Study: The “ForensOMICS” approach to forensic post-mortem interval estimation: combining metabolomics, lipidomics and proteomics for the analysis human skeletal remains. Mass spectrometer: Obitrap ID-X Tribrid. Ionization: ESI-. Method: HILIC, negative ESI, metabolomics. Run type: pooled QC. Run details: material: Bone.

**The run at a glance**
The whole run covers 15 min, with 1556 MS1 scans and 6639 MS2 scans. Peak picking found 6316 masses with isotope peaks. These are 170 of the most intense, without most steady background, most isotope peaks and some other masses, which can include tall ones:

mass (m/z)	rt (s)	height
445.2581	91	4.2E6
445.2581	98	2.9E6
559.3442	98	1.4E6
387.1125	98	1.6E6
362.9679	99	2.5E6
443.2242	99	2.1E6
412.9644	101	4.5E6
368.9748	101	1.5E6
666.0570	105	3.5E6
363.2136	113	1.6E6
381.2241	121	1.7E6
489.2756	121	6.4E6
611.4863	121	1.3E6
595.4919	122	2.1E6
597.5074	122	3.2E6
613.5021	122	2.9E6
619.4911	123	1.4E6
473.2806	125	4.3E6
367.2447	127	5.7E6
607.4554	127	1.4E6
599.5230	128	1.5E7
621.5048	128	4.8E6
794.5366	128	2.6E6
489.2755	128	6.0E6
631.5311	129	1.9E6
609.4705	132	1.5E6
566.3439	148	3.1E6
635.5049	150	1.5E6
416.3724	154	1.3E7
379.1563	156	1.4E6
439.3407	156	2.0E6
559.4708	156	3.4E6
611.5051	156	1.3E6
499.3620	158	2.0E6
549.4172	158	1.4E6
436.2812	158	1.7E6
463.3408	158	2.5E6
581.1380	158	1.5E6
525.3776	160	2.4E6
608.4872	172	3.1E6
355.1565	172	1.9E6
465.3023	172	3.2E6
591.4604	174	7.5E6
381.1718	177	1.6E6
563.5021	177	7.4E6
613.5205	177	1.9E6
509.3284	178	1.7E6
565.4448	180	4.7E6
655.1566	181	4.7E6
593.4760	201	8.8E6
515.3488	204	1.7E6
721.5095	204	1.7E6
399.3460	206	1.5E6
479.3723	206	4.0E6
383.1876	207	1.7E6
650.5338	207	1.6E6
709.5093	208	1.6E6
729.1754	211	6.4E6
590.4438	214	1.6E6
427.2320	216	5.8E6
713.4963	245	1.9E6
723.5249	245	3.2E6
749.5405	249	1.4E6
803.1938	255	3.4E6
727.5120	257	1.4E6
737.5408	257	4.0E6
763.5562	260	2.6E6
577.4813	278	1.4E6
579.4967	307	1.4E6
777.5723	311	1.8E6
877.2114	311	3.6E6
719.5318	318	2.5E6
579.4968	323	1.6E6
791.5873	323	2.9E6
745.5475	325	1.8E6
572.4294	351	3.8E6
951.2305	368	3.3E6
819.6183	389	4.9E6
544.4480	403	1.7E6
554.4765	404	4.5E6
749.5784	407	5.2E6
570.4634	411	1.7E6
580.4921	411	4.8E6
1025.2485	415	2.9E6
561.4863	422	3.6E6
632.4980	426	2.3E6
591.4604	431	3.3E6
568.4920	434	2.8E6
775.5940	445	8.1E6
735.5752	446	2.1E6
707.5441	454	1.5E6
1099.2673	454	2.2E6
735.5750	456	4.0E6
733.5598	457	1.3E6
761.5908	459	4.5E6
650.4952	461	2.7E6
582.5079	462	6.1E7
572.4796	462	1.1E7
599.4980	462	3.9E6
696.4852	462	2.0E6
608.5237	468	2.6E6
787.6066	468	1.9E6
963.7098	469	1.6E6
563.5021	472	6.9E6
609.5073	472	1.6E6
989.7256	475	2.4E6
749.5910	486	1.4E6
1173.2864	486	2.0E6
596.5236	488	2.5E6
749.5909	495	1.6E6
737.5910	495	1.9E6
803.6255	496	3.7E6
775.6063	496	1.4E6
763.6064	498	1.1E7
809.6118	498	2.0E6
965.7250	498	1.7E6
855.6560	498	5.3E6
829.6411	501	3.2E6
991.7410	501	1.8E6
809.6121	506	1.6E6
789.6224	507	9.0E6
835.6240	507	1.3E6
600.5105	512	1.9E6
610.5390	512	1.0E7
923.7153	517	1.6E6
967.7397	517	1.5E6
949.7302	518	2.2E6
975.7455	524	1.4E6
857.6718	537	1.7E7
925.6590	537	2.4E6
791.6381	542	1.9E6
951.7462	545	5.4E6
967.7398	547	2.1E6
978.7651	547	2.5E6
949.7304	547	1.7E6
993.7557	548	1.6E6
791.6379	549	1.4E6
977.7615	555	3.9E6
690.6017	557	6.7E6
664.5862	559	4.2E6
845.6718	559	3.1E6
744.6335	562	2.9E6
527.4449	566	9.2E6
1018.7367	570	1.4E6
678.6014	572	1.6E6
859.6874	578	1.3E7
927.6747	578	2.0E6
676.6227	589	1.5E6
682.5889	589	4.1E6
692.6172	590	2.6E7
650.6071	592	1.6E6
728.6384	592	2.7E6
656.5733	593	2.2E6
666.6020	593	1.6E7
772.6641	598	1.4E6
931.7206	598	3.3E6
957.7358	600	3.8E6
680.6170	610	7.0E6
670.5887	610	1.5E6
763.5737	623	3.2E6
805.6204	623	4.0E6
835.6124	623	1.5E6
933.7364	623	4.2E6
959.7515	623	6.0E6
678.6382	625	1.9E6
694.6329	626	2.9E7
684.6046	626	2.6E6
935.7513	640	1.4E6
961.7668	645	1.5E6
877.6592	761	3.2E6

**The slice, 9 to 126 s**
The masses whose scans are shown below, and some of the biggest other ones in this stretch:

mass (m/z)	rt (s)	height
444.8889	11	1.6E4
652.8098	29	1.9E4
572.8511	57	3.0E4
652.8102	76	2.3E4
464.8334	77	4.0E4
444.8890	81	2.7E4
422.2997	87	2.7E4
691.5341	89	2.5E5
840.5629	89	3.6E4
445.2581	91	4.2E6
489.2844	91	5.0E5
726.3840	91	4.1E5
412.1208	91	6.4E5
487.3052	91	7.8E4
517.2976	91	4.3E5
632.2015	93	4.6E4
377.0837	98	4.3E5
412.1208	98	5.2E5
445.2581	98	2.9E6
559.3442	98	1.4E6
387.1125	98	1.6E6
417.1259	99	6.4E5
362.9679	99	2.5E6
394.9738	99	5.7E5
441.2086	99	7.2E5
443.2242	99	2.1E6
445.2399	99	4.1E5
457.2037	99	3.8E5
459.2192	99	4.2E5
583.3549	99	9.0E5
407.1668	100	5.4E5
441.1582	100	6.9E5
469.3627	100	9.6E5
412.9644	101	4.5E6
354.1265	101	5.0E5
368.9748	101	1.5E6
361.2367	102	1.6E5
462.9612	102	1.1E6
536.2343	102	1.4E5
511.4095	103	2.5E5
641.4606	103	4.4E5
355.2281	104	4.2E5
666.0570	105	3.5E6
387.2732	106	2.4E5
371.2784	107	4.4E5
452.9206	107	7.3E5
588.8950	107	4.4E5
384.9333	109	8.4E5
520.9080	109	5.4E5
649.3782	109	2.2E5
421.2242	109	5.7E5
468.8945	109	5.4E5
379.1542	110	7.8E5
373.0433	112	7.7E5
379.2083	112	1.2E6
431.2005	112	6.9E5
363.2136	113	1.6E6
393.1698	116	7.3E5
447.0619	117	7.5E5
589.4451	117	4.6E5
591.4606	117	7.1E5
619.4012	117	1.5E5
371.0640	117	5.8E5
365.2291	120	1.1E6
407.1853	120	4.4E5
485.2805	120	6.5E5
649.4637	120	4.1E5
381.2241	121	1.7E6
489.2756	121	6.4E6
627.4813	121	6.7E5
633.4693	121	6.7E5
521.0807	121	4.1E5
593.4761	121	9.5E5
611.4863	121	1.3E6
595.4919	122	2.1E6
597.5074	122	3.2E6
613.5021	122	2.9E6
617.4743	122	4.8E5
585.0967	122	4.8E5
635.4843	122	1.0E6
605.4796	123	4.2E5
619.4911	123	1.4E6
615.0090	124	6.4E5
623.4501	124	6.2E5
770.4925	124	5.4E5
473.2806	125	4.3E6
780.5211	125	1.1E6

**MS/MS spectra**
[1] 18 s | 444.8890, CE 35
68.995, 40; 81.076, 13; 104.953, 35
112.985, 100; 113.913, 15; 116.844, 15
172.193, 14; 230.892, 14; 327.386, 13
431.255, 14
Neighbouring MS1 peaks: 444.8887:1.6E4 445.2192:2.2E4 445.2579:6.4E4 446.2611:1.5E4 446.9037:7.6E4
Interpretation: Reads as inorganic or metal-containing ion. (p = 0.80) The spectrum may be mixed.

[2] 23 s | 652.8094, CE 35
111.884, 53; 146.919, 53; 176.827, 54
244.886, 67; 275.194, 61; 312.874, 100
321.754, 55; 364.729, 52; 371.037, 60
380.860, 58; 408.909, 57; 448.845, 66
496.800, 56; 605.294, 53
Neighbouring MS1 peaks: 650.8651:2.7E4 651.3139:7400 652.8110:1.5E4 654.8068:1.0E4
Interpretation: Reads as inorganic or metal-containing ion. (p = 0.65)

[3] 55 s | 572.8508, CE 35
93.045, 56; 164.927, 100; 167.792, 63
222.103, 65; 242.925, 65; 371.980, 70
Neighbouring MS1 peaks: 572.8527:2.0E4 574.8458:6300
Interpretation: Reads as inorganic or metal-containing ion. (p = 0.65)

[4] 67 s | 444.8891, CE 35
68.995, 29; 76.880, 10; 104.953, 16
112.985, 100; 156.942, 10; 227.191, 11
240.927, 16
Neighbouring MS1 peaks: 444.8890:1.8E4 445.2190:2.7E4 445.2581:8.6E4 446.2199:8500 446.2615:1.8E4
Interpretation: Reads as inorganic or metal-containing ion. (p = 0.80) The spectrum may be mixed.

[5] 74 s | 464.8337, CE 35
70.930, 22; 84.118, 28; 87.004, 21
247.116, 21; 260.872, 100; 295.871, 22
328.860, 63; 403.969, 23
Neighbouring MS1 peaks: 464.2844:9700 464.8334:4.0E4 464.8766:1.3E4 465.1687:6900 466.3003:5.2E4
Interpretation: Reads as inorganic or metal-containing ion. (p = 0.65)

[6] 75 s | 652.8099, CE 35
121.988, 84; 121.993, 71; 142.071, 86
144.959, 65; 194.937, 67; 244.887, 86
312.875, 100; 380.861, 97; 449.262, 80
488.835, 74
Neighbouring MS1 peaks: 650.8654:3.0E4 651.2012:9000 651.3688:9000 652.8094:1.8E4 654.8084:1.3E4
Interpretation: Reads as inorganic or metal-containing ion. (p = 0.65)

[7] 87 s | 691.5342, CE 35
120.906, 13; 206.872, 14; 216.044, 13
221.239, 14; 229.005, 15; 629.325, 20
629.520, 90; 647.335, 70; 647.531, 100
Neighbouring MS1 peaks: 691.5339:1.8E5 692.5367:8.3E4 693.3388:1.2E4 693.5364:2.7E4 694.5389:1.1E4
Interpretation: Reads as inorganic or metal-containing ion. (p = 0.80)

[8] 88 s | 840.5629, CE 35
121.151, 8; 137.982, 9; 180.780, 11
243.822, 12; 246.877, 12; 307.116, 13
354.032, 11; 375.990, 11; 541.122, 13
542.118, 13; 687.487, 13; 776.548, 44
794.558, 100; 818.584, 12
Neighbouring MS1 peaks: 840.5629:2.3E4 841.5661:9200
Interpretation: Precursor loses CH2O2 to 794.558, CH2O2 + H2O to 776.548. No formula scored well. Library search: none.

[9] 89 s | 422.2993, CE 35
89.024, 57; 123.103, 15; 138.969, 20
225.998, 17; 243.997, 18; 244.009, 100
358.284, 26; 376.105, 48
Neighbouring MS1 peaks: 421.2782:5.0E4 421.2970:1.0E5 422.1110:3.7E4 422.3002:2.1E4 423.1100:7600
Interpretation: No formula scored well. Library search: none. The spectrum may be mixed.

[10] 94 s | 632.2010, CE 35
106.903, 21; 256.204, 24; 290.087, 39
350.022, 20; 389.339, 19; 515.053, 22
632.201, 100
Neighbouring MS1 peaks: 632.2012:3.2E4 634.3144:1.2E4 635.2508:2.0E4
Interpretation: Tentatively Glycan 3'-Sialyllactose, CC(=O)NC1C(O)CC(OC2C(O)C(CO)OC(OC3C(CO)OC(O)C(O)C3O)C2O)(C(=O)O)OC1C(O)C(O)CO or a related isomer (C23H39NO19, [M-H]-). (p = 0.56).
Peaks: m/z 256.204 C18H26N-; m/z 290.087 C11H16NO8-; m/z 350.022 C7H12NO15-; m/z 632.201 C23H38NO19- (precursor)

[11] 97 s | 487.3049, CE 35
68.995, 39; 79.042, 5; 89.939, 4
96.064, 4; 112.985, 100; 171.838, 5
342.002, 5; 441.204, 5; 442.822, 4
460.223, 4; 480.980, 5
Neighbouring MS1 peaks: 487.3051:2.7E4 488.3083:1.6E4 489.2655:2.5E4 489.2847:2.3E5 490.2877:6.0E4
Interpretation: Ion formula probably C27H44NaO6-. This ion alone may not settle the call. (p = 0.72).
Peaks: m/z 68.995 CH2NaO2-; m/z 112.985 C2H2NaO4-

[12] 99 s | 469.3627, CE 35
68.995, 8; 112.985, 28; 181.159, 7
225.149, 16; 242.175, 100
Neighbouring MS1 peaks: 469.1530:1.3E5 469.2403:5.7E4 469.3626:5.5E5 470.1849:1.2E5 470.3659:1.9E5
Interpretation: Ranked ion formulas (unconfirmed): C26H49N2O5-, score 0.69. If right, neutral C26H50N2O5, [M-H]-. If C26H49N2O5-: assigned product ions: 242.175 C13H24NO3-, 225.149 C13H21O3-, 181.159 C12H21O-. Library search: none.

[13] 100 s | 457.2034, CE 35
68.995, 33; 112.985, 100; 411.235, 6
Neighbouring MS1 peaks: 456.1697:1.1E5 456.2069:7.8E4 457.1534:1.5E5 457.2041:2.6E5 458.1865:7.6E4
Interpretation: Ion formula probably C20H38ClO7S-. This ion alone may not settle the call. Some main peaks are unassigned, so the spectrum may be mixed.

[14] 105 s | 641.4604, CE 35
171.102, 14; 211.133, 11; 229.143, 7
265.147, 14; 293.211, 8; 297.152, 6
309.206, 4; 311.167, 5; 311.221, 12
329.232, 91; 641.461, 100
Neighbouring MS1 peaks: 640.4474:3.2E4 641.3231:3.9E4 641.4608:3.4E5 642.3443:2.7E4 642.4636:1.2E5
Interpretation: Ion formula probably C36H65O9-. (p = 0.54).
Peaks: m/z 171.102 C9H15O3-; m/z 211.133 C12H19O3-; m/z 229.143 C12H21O4-; m/z 293.211 C18H29O3-; m/z 297.152 C12H25O8-; m/z 309.206 C18H29O4-; m/z 311.221 C18H31O4-; m/z 329.232 C18H33O5-; m/z 641.461 C36H65O9- (precursor)

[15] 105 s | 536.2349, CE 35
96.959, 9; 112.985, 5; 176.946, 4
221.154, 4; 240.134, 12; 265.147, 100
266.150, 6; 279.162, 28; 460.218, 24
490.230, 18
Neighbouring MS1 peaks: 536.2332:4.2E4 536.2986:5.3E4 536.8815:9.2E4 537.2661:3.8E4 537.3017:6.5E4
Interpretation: Composition C24H34N5O9-; not identified further. This scan alone may not settle the call. (p = 0.94) The spectrum may be mixed.
Peaks: m/z 221.154 C14H21O2-; m/z 240.134 C11H18N3O3-; m/z 279.162 C17H19N4-; m/z 460.218 C22H30N5O6- loss of C2H4O3; m/z 490.230 C23H32N5O7- loss of CH2O2

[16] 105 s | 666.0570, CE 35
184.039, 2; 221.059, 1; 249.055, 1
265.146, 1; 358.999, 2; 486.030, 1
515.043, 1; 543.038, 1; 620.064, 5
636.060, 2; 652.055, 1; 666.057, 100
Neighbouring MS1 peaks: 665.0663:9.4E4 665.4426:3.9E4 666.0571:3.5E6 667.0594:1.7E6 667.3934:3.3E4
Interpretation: No formula scored well. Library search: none.

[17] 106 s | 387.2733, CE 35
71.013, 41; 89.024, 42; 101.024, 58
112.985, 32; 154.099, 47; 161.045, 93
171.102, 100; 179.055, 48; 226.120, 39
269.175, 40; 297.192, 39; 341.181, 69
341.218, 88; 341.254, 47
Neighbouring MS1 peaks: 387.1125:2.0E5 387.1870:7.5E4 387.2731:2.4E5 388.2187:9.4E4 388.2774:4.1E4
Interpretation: Ion formula probably C21H39O6-. (p = 0.56) The spectrum may be mixed.
Peaks: m/z 71.013 C3H3O2-; m/z 89.024 C3H5O3-; m/z 101.024 C4H5O3-; m/z 161.045 C6H9O5-; m/z 171.102 C9H15O3-; m/z 179.055 C6H11O6-; m/z 269.175 C15H25O4- loss of C6H14O2

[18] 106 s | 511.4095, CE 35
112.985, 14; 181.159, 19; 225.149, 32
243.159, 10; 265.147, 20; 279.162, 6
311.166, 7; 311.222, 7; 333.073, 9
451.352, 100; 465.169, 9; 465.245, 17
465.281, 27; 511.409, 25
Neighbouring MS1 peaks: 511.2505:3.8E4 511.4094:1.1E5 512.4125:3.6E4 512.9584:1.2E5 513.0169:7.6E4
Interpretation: Ranked ion formulas (unconfirmed): C29H55N2O5-, score 0.31. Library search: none.

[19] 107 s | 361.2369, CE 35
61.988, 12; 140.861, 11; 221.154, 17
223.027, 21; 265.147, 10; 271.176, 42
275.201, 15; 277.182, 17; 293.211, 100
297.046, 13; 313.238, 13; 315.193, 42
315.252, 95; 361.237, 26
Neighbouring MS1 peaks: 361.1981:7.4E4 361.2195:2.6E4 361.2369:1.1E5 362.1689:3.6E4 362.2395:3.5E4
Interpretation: Composition C22H33O4-; not identified further. This scan alone may not settle the call.

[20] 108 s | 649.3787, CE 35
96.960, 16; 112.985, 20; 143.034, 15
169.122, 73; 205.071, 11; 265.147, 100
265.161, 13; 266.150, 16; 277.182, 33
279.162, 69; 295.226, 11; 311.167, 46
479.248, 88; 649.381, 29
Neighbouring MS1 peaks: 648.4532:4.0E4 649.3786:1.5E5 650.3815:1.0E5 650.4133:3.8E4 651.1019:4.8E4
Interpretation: Likely formula C32H58O13 ([M-H]-, ion C32H57O13-). This scan alone may not settle the call. (p = 0.93).
Ranked candidates for C32H58O13 [M-H]-: Rha-Rha-C10-C10, CCCCCCCC(CC(=O)O)OC(=O)CC(CCCCCCC)OC1OC(C)C(O)C(O)C1OC1OC(C)C(O)C(O)C1O, p=38%; CCCCCCCC(CC(=O)O)OC(=O)CC(CCCCCCC)OC1OC(C)C(O)C(OC2OC(C)C(O)C(O)C2O)C1O, p=11%; not listed, p=51%
Peaks: m/z 143.034 C6H7O4-; m/z 169.122 C10H17O2-; m/z 205.071 C8H13O6-; m/z 277.182 C17H25O3-; m/z 295.226 C18H31O3-; m/z 311.167 C13H27O8-; m/z 479.248 C22H39O11- loss of C10H18O2; m/z 649.381 C32H57O13- (precursor)

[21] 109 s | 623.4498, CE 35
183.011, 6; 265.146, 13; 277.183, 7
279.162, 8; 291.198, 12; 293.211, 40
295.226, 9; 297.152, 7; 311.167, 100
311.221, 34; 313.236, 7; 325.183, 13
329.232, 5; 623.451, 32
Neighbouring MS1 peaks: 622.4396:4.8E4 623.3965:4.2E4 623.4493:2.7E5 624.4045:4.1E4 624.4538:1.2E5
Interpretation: Ion formula probably C36H63O8-. This scan alone may not settle the call. (p = 0.82).
Peaks: m/z 279.162 C16H23O4-; m/z 291.198 C18H27O3-; m/z 293.211 C18H29O3-; m/z 295.226 C18H31O3-; m/z 297.152 C12H25O8-; m/z 311.221 C18H31O4-; m/z 313.236 C18H33O4-; m/z 329.232 C18H33O5-; m/z 623.451 C36H63O8- (precursor)

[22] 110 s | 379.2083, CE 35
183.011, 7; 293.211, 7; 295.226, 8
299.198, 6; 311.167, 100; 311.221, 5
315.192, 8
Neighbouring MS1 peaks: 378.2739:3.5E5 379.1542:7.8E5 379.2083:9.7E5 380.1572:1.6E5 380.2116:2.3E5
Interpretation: Ranked ion formulas (unconfirmed): C21H31O6-, score 0.25. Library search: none. The spectrum may be mixed.

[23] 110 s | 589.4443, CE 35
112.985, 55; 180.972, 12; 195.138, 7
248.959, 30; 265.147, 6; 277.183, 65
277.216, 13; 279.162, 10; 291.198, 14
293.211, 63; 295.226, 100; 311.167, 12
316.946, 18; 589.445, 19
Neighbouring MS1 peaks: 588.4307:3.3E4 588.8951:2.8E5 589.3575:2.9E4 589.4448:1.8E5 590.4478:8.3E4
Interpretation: Composition C36H61O6-; not identified further. This ion alone may not settle the call. The spectrum may be mixed.

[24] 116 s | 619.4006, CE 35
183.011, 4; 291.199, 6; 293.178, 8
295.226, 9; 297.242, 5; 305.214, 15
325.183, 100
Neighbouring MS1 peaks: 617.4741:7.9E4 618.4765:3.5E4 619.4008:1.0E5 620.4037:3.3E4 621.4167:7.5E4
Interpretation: Ranked ion formulas (unconfirmed): C36H59O6S-, score 0.09. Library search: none.

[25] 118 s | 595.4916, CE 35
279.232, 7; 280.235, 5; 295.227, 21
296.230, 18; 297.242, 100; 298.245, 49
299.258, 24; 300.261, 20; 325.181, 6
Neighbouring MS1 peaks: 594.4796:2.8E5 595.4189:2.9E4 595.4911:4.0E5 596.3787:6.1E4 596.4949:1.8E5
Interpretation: Ion formula probably C36H67O6-. (p = 0.69).
Peaks: m/z 279.232 C18H31O2-; m/z 295.227 C18H31O3-; m/z 297.242 C18H33O3-; m/z 299.258 C18H35O3-

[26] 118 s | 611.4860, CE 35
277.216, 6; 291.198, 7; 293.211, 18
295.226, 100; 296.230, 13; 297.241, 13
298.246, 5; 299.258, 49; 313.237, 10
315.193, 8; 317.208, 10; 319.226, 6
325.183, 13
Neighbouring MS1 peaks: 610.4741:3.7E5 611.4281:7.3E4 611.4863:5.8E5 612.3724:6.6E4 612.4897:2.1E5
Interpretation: No formula scored well. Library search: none.

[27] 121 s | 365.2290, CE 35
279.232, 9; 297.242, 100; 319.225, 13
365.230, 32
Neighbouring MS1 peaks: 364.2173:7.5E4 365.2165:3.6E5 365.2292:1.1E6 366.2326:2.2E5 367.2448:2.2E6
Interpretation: Precursor loses CH2O2 to 319.225. No formula scored well. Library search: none.

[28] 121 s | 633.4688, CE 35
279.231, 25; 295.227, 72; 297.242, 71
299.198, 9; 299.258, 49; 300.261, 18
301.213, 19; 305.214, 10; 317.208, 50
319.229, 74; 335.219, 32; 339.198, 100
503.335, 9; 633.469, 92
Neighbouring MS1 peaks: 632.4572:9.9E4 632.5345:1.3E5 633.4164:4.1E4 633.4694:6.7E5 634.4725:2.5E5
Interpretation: No formula scored well. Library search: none.

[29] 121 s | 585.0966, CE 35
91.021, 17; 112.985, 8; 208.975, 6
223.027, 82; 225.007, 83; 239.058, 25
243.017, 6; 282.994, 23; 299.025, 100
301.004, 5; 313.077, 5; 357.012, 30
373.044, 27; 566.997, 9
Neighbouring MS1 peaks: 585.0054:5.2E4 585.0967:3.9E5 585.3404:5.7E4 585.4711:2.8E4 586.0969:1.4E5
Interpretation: Ranked ion formulas (unconfirmed): C24H25O15S-, score 0.11; C17H29O20S-, score 0.11; C22H25N4O11S2-, score 0.09. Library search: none.

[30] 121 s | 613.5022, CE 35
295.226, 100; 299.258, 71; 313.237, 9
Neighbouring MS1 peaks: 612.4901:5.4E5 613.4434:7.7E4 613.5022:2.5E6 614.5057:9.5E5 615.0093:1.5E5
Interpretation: Ion formula probably C36H69O7-. This ion alone may not settle the call. (p = 0.57).
Peaks: m/z 295.226 C18H31O3-; m/z 299.258 C18H35O3-; m/z 313.237 C18H33O4-

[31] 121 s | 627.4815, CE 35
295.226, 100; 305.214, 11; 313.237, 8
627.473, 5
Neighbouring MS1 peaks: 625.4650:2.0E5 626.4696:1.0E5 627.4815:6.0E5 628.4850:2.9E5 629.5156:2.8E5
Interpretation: Ranked ion formulas (unconfirmed): C36H67O8-, score 0.79. If right, neutral C36H68O8, [M-H]-. If C36H67O8-: assigned ions: 313.237 C18H33O4-, 305.214 C19H29O3-, 295.226 C18H31O3-. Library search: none.

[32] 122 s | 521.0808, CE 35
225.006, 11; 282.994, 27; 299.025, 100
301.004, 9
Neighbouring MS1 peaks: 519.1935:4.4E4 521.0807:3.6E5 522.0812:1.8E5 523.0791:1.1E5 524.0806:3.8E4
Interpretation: No formula scored well. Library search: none.

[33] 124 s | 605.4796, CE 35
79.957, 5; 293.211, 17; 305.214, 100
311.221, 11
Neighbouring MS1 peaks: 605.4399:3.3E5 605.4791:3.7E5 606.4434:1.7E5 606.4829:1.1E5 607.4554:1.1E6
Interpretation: Ranked ion formulas (unconfirmed): C37H65O6-, score 0.80. If C37H65O6-: fragments: 311.221 C18H31O4-, 305.214 C19H29O3-, 293.211 C18H29O3-. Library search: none.

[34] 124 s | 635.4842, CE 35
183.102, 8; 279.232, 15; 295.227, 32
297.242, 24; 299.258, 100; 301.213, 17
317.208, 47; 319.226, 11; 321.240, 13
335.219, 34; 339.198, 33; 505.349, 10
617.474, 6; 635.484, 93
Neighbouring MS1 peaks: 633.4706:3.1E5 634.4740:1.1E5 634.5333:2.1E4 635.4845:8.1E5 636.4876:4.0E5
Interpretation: Ranked ion formulas (unconfirmed): C38H67O7-, score 0.52; C33H67N2O9-, score 0.26. If right, neutral C38H68O7, [M-H]-. If C38H67O7-: fragment formulas: 617.474 C38H65O6-, 505.349 C30H49O6-, 339.198 C22H27O3-, 335.219 C20H31O4-, 321.240 C20H33O3-, 319.226 C20H31O3-, 317.208 C20H29O3-, 301.213 C20H29O2-, 299.258 C18H35O3-, 297.242 C18H33O3-, 295.227 C18H31O3-, 279.232 C18H31O2-, 183.102 C10H15O3-. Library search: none.

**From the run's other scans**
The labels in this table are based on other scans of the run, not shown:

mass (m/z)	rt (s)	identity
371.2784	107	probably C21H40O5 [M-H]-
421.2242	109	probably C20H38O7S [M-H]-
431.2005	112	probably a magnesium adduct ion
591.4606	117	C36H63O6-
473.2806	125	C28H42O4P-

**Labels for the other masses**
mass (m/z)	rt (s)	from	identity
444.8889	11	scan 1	probably an inorganic or metal-containing ion
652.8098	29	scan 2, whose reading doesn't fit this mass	unknown
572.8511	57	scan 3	probably an inorganic or metal-containing ion
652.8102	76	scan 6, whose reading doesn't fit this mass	unknown
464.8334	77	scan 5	probably an inorganic or metal-containing ion
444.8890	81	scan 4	probably an inorganic or metal-containing ion
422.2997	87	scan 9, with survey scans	probably an isotope peak of 421.2970
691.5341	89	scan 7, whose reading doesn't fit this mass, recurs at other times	unknown (perhaps background, or a peak's tail)
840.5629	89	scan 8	unknown
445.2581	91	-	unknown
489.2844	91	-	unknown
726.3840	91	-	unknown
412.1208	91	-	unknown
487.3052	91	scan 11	tentatively C27H44NaO6-
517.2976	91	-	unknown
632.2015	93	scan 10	tentatively Glycan 3'-Sialyllactose or an isomer, C23H39NO19 [M-H]-
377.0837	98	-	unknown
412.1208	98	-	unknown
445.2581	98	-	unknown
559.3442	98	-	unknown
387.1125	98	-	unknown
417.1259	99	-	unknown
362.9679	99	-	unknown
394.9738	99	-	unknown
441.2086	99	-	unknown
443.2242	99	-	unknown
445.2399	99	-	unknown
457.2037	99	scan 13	tentatively C20H38ClO7S- (the spectrum may be mixed)
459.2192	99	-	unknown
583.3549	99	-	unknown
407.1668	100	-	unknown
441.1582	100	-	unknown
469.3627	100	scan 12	unknown
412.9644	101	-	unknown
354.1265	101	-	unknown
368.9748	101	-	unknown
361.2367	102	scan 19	probably C22H33O4-
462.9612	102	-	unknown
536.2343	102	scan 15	probably C24H34N5O9- (the spectrum may be mixed)
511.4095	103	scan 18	unknown
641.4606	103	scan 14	tentatively C36H65O9-
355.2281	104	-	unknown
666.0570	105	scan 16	unknown
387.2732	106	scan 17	tentatively C21H39O6- (the spectrum may be mixed)
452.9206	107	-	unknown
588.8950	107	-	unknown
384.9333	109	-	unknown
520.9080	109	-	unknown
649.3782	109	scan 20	probably C32H58O13 [M-H]-
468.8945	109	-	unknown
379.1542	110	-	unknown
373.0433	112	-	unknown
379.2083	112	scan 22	unknown
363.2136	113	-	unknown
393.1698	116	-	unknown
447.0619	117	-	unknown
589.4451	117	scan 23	probably C36H61O6- (the spectrum may be mixed)
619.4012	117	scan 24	unknown
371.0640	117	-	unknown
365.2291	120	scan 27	unknown
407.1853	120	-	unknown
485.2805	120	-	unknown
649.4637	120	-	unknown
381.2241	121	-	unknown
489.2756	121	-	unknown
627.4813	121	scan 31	unknown
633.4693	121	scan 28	unknown
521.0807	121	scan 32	unknown
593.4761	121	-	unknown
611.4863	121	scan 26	unknown
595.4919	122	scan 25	tentatively C36H67O6-
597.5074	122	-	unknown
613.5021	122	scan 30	tentatively C36H69O7-
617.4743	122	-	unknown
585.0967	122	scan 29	unknown
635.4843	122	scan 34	unknown
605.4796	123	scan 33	unknown
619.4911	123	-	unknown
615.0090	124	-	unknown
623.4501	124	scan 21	tentatively C36H63O8-
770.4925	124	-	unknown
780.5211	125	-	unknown